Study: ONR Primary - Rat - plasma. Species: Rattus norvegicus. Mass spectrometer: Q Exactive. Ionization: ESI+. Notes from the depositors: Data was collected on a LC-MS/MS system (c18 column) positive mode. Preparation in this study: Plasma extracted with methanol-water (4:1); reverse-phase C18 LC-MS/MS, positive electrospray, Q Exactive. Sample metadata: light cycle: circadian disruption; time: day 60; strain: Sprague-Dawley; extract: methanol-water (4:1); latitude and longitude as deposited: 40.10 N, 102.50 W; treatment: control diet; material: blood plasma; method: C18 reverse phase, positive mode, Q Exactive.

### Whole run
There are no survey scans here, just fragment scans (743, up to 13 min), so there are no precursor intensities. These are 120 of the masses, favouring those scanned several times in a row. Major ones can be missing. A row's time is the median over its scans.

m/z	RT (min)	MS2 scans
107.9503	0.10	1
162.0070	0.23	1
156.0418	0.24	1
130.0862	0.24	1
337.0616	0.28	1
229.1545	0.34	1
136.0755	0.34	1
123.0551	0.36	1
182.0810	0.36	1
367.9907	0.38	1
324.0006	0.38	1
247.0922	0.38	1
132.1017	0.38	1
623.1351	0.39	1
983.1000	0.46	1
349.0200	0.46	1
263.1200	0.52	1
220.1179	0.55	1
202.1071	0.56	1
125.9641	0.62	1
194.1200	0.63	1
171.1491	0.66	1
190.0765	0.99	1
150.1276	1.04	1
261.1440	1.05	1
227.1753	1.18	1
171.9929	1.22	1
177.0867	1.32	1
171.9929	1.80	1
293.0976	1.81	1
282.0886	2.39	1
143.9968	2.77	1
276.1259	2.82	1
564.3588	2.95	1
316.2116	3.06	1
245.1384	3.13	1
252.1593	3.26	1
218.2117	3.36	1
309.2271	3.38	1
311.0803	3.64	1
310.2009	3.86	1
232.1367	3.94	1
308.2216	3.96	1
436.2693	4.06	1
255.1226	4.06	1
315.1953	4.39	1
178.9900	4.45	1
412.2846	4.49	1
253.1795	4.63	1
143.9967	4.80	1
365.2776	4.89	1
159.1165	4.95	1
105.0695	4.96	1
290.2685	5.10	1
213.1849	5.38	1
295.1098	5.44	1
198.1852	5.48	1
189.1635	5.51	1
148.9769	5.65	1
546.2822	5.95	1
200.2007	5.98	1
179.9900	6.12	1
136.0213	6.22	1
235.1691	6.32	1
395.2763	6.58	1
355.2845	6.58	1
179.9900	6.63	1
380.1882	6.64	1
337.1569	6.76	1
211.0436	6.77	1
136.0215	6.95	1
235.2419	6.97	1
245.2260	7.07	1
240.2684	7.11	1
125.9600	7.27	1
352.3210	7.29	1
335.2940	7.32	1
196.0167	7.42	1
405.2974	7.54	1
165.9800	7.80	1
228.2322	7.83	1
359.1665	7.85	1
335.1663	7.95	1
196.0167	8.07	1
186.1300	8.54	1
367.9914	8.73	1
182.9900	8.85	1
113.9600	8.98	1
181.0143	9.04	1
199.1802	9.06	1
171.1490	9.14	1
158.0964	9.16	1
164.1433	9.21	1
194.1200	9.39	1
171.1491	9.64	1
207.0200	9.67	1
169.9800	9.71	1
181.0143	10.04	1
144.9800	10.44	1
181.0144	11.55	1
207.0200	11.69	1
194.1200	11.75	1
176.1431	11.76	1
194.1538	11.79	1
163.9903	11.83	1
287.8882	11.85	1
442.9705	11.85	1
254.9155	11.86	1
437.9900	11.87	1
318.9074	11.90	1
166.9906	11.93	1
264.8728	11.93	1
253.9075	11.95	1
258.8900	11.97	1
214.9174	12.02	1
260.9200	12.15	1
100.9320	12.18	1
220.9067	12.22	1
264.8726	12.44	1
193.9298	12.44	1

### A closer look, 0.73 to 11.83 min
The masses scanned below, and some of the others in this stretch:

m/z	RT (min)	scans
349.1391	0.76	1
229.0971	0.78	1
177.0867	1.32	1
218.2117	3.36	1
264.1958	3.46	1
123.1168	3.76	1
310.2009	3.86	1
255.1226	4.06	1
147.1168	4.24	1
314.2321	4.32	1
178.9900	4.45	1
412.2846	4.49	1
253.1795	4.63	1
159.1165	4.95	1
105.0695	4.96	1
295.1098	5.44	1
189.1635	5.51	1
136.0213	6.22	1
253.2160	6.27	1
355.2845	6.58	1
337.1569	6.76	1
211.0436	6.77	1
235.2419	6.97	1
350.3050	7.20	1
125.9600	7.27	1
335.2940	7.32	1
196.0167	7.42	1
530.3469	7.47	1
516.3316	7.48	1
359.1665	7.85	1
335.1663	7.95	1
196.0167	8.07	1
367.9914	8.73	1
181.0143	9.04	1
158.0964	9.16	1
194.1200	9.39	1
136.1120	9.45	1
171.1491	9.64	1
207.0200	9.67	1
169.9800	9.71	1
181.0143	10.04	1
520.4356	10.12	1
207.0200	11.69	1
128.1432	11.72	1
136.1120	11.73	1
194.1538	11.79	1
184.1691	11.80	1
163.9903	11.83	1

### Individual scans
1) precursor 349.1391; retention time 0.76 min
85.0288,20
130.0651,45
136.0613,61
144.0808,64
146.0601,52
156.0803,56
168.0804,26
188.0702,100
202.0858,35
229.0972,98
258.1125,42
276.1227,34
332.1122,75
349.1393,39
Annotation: The ion is C17H21N2O6+.
Peak formulas, by exact mass:
- 349.1393: precursor
- 332.1122: C17H18NO6+
- 276.1227: C15H18NO4+
- 258.1125: C15H16NO3+
- 229.0972: C13H13N2O2+
- 202.0858: C12H12NO2+
- 188.0702: C11H10NO2+
- 168.0804: C12H10N+
- 156.0803: C11H10N+
- 146.0601: C9H8NO+
- 144.0808: C10H10N+
- 136.0613: C4H10NO4+
- 130.0651: C9H8N+
- 85.0288: C4H5O2+

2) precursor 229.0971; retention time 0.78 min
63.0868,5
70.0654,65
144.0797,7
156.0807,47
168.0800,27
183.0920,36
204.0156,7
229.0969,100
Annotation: The ion is C13H13N2O2+.
Peak formulas, by exact mass:
- 229.0969: precursor
- 183.0920: C12H11N2+
- 168.0800: C12H10N+
- 156.0807: C11H10N+
- 70.0654: C4H8N+

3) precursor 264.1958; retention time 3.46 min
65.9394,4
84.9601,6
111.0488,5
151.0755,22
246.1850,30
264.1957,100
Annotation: C16H26NO2+; most likely C16H25NO2 as [M+H]+. No structure assigned.
Peak formulas, by exact mass:
- 264.1957: precursor
- 246.1850: C16H24NO+
- 151.0755: C9H11O2+
Possible structures for C16H25NO2 [M+H]+ (probability):
- Fawcettimine, CC1CC2CC(=O)C3CCCN4CCCC23C4(O)C1, p=0.33
- Lycodoline, CC1CC2CC(=O)C3CCCN4CCCC2(O)C34C1, p=0.17
- CC1CCC2(O)N3CCCC4C(=O)CC1C42CCC3, p=0.05
- not listed, p=0.45

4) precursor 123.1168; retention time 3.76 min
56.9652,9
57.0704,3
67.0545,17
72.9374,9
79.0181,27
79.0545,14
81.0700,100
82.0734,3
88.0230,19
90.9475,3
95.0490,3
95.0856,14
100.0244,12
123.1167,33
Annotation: The ion is C9H15+.
Peak formulas, by exact mass:
- 123.1167: precursor
- 95.0856: C7H11+
- 81.0700: C6H9+
- 79.0545: C6H7+
- 67.0545: C5H7+

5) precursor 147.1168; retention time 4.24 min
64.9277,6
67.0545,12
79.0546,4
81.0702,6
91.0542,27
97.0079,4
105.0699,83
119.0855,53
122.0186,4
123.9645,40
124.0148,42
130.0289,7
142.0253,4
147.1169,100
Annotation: The ion is C11H15+.
Peak formulas, by exact mass:
- 147.1169: precursor
- 119.0855: C9H11+
- 105.0699: C8H9+
- 91.0542: C7H7+
- 81.0702: C6H9+
- 79.0546: C6H7+
- 67.0545: C5H7+

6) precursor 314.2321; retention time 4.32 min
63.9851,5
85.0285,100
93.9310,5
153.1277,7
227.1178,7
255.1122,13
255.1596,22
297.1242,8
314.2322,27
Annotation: The ion is C17H32NO4+. Class: Fatty Acyls.
Peak formulas, by exact mass:
- 314.2322: precursor
- 255.1596: C14H23O4+
- 153.1277: C10H17O+
- 85.0285: C4H5O2+

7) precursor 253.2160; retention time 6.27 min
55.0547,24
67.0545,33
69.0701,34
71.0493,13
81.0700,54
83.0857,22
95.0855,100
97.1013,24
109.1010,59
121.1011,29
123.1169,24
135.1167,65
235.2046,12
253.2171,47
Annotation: The ion is C16H29O2+. Class: Fatty Acyls.
Peak formulas, by exact mass:
- 253.2171: precursor
- 235.2046: C16H27O+
- 135.1167: C10H15+
- 123.1169: C9H15+
- 121.1011: C9H13+
- 109.1010: C8H13+
- 97.1013: C7H13+
- 95.0855: C7H11+
- 83.0857: C6H11+
- 81.0700: C6H9+
- 71.0493: C4H7O+
- 69.0701: C5H9+
- 67.0545: C5H7+
- 55.0547: C4H7+

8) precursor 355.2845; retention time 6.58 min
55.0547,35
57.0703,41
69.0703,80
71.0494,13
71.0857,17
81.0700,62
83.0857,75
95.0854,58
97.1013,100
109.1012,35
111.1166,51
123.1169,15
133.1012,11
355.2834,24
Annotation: The ion is C21H39O4+.
Peak formulas, by exact mass:
- 355.2834: precursor
- 133.1012: C10H13+
- 123.1169: C9H15+
- 111.1166: C8H15+
- 109.1012: C8H13+
- 97.1013: C7H13+
- 95.0854: C7H11+
- 83.0857: C6H11+
- 81.0700: C6H9+
- 71.0857: C5H11+
- 71.0494: C4H7O+
- 69.0703: C5H9+
- 57.0703: C4H9+
- 55.0547: C4H7+

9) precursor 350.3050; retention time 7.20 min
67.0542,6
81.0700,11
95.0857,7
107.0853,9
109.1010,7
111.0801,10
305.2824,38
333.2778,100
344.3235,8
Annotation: The ion is C22H40NO2+.
Peak formulas, by exact mass:
- 333.2778: C22H37O2+
- 111.0801: C7H11O+
- 109.1010: C8H13+
- 107.0853: C8H11+
- 95.0857: C7H11+
- 81.0700: C6H9+
- 67.0542: C5H7+

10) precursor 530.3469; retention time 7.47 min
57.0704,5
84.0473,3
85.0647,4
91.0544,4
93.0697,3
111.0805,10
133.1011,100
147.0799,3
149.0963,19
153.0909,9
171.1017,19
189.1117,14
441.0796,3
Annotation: The ion is C31H48NO6+. Class: Benzene and substituted derivatives.
Peak formulas, by exact mass:
- 189.1117: C9H17O4+
- 171.1017: C9H15O3+
- 153.0909: C9H13O2+
- 149.0963: C10H13O+
- 133.1011: C10H13+
- 111.0805: C7H11O+
- 91.0544: C7H7+
- 57.0704: C4H9+

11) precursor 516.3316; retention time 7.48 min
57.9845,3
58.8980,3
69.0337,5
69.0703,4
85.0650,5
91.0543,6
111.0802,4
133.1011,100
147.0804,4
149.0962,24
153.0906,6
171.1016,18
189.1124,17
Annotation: The ion is best explained as C30H46NO6+.
Peak formulas, by exact mass:
- 189.1124: C9H17O4+
- 171.1016: C9H15O3+
- 153.0906: C9H13O2+
- 149.0962: C10H13O+
- 133.1011: C10H13+
- 111.0802: C7H11O+
- 91.0543: C7H7+
- 85.0650: C5H9O+
- 69.0337: C4H5O+

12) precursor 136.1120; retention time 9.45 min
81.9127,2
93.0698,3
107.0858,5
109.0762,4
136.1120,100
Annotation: The ion is C9H14N+.
Peak formulas, by exact mass:
- 136.1120: precursor
- 107.0858: C8H11+
- 93.0698: C7H9+

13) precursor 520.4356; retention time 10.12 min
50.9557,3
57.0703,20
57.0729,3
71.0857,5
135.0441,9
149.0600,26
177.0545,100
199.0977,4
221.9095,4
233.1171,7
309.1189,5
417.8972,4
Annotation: C32H58NO4+; most likely C32H54O4 as [M+NH4]+. No structure assigned.
Peak formulas, by exact mass:
- 233.1171: C14H17O3+
- 177.0545: C10H9O3+
- 149.0600: C9H9O2+
- 135.0441: C8H7O2+
- 71.0857: C5H11+
- 57.0703: C4H9+

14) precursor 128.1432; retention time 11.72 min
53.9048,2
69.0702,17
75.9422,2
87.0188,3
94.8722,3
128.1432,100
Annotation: The ion is C8H18N+.
Peak formulas, by exact mass:
- 128.1432: precursor
- 69.0702: C5H9+

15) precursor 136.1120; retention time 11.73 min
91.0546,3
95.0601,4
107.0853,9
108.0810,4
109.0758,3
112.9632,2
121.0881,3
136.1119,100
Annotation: The ion is C9H14N+.
Peak formulas, by exact mass:
- 136.1119: precursor
- 121.0881: C8H11N+•
- 108.0810: C7H10N+
- 107.0853: C8H11+
- 91.0546: C7H7+

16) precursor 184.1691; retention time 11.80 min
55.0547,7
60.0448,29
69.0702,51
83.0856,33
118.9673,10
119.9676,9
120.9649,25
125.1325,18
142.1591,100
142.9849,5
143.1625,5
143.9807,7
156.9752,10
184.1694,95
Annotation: The ion is C11H22NO+.
Peak formulas, by exact mass:
- 184.1694: precursor
- 142.1591: C9H20N+
- 125.1325: C9H17+
- 83.0856: C6H11+
- 69.0702: C5H9+
- 60.0448: C2H6NO+
- 55.0547: C4H7+

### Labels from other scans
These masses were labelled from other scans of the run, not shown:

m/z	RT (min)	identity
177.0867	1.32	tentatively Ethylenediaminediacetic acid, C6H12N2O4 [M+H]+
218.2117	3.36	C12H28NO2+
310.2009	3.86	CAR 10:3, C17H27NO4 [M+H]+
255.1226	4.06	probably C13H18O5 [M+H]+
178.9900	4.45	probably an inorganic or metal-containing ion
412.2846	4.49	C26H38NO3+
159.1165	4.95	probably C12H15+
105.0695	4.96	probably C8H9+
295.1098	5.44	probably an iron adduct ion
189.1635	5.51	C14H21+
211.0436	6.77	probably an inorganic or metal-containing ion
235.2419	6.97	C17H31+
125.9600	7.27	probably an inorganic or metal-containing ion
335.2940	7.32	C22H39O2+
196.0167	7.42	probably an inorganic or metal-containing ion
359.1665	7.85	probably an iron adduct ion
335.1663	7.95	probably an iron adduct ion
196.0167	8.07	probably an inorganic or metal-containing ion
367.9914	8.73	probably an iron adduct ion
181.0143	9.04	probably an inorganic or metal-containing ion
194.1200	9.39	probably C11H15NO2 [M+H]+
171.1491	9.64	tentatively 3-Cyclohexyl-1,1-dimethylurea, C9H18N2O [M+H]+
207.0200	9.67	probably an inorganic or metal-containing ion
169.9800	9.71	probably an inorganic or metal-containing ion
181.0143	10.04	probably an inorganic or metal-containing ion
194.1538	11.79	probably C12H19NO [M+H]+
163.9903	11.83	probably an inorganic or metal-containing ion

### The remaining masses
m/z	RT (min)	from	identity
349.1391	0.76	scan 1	C17H21N2O6+
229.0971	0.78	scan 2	C13H13N2O2+
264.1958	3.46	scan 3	probably C16H25NO2 [M+H]+
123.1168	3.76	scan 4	C9H15+
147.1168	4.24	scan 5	C11H15+
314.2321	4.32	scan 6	C17H32NO4+
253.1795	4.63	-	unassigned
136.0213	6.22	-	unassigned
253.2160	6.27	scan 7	C16H29O2+
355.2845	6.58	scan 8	C21H39O4+
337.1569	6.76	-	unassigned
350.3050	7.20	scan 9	C22H40NO2+
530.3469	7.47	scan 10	C31H48NO6+
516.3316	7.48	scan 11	C30H46NO6+
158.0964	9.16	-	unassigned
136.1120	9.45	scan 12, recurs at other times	C9H14N+ (perhaps background, or a peak's tail)
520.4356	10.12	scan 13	probably C32H54O4 [M+NH4]+
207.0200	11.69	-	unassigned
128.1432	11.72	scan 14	C8H18N+
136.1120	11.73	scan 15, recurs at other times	C9H14N+ (perhaps background, or a peak's tail)
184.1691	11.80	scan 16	C11H22NO+